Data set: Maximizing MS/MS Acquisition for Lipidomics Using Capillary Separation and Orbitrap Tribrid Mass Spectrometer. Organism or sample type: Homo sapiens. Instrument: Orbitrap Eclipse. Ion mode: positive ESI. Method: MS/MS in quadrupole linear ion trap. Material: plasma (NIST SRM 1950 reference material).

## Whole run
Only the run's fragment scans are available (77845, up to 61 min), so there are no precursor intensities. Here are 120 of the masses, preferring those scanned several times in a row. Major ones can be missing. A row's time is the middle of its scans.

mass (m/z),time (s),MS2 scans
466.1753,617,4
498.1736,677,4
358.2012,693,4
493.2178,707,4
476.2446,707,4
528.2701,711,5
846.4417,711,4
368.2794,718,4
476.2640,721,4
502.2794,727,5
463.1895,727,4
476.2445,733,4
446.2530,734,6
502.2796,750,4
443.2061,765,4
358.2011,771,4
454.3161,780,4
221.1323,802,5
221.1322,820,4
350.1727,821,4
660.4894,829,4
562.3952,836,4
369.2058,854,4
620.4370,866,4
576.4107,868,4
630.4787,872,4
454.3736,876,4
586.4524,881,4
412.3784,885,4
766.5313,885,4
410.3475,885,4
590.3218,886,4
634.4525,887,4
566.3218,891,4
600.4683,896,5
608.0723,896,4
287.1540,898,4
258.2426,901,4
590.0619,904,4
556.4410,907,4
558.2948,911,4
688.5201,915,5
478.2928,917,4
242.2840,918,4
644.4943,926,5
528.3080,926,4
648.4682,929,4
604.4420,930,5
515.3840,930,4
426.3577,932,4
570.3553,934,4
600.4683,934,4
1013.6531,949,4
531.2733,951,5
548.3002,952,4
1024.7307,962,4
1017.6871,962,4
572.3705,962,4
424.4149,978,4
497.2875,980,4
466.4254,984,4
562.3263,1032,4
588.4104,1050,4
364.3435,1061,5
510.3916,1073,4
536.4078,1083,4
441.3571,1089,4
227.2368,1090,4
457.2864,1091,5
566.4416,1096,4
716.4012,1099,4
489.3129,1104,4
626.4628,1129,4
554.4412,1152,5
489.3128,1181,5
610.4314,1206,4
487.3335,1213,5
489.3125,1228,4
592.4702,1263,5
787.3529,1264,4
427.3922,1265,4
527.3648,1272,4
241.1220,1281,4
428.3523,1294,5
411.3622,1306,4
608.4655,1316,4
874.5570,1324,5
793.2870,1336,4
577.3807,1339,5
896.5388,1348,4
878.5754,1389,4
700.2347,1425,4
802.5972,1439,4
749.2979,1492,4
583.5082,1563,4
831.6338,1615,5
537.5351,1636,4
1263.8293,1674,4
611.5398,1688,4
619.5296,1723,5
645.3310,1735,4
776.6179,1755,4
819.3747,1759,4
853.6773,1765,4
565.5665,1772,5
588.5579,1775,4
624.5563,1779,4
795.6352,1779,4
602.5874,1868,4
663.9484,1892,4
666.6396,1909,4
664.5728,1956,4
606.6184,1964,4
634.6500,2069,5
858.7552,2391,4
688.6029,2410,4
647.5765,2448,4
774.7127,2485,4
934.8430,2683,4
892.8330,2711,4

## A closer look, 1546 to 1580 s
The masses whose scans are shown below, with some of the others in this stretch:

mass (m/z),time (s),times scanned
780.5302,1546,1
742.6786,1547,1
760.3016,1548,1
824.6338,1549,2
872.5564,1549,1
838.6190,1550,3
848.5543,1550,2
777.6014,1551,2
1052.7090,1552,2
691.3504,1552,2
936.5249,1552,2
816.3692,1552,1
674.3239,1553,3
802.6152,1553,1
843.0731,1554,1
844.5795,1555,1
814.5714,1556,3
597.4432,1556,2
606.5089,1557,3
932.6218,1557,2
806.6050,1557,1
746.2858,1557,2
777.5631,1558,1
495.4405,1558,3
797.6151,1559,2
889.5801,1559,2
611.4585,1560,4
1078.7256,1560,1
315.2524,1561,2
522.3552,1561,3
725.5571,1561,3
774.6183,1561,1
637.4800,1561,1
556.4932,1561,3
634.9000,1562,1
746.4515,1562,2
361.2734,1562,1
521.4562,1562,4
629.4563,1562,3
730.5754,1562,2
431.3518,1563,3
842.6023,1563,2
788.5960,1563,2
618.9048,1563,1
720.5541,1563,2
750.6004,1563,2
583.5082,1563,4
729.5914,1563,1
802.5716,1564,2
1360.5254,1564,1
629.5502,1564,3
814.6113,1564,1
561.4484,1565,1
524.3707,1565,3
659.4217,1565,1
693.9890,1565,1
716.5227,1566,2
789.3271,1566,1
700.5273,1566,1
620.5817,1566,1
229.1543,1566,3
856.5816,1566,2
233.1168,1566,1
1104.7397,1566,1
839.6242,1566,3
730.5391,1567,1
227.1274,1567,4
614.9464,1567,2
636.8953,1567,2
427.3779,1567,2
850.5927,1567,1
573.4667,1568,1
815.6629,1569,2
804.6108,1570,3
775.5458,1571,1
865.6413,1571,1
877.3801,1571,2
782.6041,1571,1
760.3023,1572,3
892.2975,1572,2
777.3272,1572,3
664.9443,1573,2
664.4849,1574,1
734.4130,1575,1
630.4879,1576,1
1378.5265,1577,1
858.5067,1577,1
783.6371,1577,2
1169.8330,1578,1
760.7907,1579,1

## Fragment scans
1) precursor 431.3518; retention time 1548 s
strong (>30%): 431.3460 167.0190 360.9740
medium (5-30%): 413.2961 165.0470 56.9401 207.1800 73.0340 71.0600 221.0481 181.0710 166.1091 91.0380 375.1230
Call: Not annotated.

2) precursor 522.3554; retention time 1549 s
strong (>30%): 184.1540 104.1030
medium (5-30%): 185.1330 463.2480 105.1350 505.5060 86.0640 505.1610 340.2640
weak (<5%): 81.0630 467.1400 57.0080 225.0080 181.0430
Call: Ion formula probably C26H53NO7P+. Some main peaks are unassigned, so the spectrum may be mixed.

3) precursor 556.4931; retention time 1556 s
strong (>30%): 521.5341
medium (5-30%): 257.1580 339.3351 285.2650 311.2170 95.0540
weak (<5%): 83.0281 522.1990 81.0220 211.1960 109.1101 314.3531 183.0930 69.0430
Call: Composition C33H66NO5+; not identified further. A better scan would help confirm this. Some main peaks are unassigned, so the spectrum may be mixed.

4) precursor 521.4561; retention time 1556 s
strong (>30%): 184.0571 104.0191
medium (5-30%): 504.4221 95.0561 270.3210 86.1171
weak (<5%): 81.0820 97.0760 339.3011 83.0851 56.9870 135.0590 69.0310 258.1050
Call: Composition C33H61O4+; not identified further. A better scan would help confirm this. Some main peaks are unassigned, so the spectrum may be mixed.

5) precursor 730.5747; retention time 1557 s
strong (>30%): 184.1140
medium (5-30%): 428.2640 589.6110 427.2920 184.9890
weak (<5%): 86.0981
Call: Ion formula probably C41H81NO7P+. Another ion of the same compound would help confirm this. Some main peaks are unassigned, so the spectrum may be mixed.

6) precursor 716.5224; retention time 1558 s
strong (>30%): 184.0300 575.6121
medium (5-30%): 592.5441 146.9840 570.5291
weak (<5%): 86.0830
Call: Ion formula probably C39H75NO8P+.
Peak assignments:
  m/z 146.9840 C4H4O4P+

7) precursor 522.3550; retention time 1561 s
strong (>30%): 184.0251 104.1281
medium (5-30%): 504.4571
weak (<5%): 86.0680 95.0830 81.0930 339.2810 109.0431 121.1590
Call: Ion formula probably C26H53NO7P+. A better scan would help confirm this.

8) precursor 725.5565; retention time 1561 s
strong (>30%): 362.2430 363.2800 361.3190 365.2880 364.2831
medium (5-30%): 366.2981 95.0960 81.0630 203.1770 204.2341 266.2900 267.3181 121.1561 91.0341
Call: Possibly a dimer of the ion at 363.2800. Tentative formulas, best first: C39H79N2NaO6P+, score 0.39.

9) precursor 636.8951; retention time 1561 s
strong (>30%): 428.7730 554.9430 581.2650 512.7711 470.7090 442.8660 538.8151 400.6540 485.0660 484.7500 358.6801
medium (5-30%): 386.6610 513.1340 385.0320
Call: Likely inorganic or metal-containing ion.

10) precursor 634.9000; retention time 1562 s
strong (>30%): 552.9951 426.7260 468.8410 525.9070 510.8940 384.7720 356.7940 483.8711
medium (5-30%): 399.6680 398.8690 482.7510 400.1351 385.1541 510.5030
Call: Likely inorganic or metal-containing ion.

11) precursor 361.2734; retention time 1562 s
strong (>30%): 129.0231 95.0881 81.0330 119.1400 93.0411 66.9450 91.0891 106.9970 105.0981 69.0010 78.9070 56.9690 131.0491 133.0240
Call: Ion formula probably C23H37O3+. Some main peaks are unassigned, so the spectrum may be mixed.

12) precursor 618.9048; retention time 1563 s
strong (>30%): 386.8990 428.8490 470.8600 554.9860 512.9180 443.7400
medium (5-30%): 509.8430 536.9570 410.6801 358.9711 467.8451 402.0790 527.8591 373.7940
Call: Likely inorganic or metal-containing ion.

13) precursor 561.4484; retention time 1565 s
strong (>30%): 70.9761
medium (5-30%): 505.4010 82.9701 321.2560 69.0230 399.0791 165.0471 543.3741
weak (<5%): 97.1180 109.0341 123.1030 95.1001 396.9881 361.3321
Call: Ion formula probably C33H62NaO5+. Another ion of the same compound would help confirm this.

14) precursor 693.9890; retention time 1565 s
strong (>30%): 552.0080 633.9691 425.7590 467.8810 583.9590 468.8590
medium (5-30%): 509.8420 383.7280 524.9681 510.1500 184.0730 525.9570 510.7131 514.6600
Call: Likely inorganic or metal-containing ion.

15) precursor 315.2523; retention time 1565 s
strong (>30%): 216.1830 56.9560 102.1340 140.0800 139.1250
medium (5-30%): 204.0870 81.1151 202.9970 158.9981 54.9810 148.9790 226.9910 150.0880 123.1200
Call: Unknown.

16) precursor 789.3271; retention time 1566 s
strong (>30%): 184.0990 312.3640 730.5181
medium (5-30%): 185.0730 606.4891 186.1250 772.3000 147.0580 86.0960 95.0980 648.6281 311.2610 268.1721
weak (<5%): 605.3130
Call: Precursor loses NH3 to 772.3000.

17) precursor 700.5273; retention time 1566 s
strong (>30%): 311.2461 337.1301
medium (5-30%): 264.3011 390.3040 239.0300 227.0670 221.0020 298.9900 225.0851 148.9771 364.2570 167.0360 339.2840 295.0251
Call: Ion formula probably C39H75NO7P+.

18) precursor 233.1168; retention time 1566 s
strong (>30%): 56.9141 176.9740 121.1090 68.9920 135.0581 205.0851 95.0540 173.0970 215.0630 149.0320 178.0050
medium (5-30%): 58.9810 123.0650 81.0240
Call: Precursor loses C2H4 to 205.0851.

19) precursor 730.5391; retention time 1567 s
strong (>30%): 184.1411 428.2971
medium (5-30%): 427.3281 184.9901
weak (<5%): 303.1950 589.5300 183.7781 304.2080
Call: Composition C40H77NO8P+; not identified further. A better scan would help confirm this. Some main peaks are unassigned, so the spectrum may be mixed.

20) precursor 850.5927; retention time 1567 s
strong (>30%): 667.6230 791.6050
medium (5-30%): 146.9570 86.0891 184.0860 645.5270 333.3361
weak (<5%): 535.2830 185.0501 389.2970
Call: A weak lead: PC 38:3;O, C46H86NO9P, [M+Na]+. A better scan would help confirm this.
Peak assignments:
  m/z 667.6230 C42H83O5+

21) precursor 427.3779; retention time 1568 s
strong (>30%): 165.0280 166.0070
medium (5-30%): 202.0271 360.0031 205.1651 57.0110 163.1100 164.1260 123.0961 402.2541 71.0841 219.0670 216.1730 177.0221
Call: Composition C26H51O4+; not identified further. A better scan would help confirm this. Some main peaks are unassigned, so the spectrum may be mixed.

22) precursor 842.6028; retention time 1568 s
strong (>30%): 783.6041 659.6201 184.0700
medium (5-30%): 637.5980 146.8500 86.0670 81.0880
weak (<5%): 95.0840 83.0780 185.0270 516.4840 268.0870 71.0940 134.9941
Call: Ion formula probably C48H86NNaO7P+. A better scan would help confirm this.

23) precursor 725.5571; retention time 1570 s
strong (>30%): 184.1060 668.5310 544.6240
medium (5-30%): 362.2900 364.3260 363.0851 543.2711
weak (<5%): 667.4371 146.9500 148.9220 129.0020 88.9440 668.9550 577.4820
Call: Ion formula probably C39H79N2NaO6P+.
Peak assignments:
  m/z 668.5310 C37H76NNaO5P+ loss of C2H3NO

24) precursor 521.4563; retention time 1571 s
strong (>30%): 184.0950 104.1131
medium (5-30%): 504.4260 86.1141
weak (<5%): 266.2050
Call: Composition C33H61O4+; not identified further. A better scan would help confirm this. Some main peaks are unassigned, so the spectrum may be mixed.

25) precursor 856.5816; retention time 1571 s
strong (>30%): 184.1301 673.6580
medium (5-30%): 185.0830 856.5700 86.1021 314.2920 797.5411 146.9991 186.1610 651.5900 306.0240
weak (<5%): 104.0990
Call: Ion formula probably C48H84NNaO8P+. Likely class: Glycerophospholipids. A better scan would help confirm this.
Peak assignments:
  m/z 856.5700 precursor
  m/z 797.5411 C46H79NaO7P+ loss of C2H5NO
  m/z 185.0830 C12H11NO+•
  m/z 184.1301 C8H19NNaO2+

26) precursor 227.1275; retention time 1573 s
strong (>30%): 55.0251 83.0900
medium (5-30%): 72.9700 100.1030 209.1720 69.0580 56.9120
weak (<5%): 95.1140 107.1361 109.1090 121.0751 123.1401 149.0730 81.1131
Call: Composition C12H19O4+; not identified further. A better scan would help confirm this. Some main peaks are unassigned, so the spectrum may be mixed.

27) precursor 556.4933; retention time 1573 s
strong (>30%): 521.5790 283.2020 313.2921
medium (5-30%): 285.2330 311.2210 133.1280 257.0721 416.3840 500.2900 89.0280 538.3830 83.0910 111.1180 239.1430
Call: Composition C33H66NO5+; not identified further. A better scan would help confirm this. Some main peaks are unassigned, so the spectrum may be mixed.

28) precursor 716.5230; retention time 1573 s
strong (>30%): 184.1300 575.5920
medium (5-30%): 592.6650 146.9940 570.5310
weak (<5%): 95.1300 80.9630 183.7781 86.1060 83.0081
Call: Composition C39H75NO8P+; not identified further. A better scan would help confirm this. Some main peaks are unassigned, so the spectrum may be mixed.

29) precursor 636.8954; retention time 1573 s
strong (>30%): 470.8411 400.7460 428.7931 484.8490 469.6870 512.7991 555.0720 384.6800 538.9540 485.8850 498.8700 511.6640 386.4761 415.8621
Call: Likely inorganic or metal-containing ion.

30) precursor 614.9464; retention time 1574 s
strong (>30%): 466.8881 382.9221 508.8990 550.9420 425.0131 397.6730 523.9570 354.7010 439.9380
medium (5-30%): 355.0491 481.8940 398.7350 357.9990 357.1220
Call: Likely inorganic or metal-containing ion.

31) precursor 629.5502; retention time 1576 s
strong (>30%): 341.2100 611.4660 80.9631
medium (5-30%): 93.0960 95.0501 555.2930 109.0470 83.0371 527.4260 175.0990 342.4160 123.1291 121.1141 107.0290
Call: Not annotated.

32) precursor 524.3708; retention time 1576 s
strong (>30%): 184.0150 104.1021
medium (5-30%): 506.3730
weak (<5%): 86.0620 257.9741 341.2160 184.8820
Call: Composition C26H55NO7P+; not identified further.
Peak assignments:
  m/z 184.0150 C7H7NO3P+

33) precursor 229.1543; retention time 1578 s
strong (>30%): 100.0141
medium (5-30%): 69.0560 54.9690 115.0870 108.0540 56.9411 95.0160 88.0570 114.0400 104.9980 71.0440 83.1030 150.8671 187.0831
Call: Ion formula probably C11H21N2O3+. A better scan would help confirm this.

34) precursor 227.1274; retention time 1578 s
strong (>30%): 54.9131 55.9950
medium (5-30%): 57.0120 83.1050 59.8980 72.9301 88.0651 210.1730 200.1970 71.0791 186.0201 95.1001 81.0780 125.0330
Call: Ion formula probably C12H19O4+. A better scan would help confirm this. Some main peaks are unassigned, so the spectrum may be mixed.

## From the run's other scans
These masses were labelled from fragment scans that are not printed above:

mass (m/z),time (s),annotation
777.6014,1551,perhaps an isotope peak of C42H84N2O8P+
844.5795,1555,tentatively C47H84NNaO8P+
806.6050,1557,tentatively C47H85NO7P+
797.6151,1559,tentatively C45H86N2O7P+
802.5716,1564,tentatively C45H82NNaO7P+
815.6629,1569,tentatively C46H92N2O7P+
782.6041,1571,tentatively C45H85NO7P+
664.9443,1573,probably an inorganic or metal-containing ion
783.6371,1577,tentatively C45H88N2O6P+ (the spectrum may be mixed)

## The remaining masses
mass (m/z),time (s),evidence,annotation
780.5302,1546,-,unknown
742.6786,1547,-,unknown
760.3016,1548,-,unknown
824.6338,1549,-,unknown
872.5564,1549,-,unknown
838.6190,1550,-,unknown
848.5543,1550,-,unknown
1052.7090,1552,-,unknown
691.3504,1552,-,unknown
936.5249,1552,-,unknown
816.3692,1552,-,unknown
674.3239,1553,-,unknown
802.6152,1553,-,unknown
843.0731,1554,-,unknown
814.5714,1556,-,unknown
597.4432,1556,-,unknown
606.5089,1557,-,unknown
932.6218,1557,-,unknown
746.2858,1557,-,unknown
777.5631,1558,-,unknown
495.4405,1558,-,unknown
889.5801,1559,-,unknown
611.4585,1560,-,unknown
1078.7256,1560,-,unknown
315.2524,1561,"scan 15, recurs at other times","unknown (perhaps background, or a peak's tail)"
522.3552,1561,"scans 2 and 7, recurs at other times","tentatively C26H53NO7P+ (the spectrum may be mixed) (perhaps background, or a peak's tail)"
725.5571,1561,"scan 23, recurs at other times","tentatively C39H79N2NaO6P+ (perhaps background, or a peak's tail)"
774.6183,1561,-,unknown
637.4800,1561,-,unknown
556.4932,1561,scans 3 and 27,probably C33H66NO5+ (the spectrum may be mixed)
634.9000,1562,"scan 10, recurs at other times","probably an inorganic or metal-containing ion (perhaps background, or a peak's tail)"
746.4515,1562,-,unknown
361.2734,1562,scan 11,tentatively C23H37O3+ (the spectrum may be mixed)
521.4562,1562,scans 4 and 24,probably C33H61O4+ (the spectrum may be mixed)
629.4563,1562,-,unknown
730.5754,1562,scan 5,tentatively C41H81NO7P+ (the spectrum may be mixed)
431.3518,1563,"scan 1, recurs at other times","unknown (perhaps background, or a peak's tail)"
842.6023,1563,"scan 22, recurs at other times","tentatively C48H86NNaO7P+ (perhaps background, or a peak's tail)"
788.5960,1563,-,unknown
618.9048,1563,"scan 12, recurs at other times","probably an inorganic or metal-containing ion (perhaps background, or a peak's tail)"
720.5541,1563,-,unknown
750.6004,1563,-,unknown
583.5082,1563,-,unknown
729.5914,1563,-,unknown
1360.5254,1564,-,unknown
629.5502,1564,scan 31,unknown
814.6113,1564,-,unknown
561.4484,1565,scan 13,tentatively C33H62NaO5+
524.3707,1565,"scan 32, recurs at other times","C26H55NO7P+ (perhaps background, or a peak's tail)"
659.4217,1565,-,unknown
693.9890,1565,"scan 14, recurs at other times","probably an inorganic or metal-containing ion (perhaps background, or a peak's tail)"
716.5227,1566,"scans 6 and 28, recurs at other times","tentatively C39H75NO8P+ (perhaps background, or a peak's tail)"
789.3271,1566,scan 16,unknown
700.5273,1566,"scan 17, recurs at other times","tentatively C39H75NO7P+ (perhaps background, or a peak's tail)"
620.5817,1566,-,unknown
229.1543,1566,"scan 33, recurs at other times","tentatively C11H21N2O3+ (perhaps background, or a peak's tail)"
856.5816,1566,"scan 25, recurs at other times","tentatively C48H84NNaO8P+ (perhaps background, or a peak's tail)"
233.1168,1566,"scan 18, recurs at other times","unknown (perhaps background, or a peak's tail)"
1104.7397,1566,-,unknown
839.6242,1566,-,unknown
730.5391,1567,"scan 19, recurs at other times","probably C40H77NO8P+ (the spectrum may be mixed) (perhaps background, or a peak's tail)"
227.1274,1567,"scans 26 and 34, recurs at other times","probably C12H19O4+ (the spectrum may be mixed) (perhaps background, or a peak's tail)"
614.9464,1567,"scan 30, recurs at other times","probably an inorganic or metal-containing ion (perhaps background, or a peak's tail)"
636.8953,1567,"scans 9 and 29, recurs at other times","probably an inorganic or metal-containing ion (perhaps background, or a peak's tail)"
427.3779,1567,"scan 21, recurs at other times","probably C26H51O4+ (the spectrum may be mixed) (perhaps background, or a peak's tail)"
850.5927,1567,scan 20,"tentatively PC 38:3;O, C46H86NO9P [M+Na]+"
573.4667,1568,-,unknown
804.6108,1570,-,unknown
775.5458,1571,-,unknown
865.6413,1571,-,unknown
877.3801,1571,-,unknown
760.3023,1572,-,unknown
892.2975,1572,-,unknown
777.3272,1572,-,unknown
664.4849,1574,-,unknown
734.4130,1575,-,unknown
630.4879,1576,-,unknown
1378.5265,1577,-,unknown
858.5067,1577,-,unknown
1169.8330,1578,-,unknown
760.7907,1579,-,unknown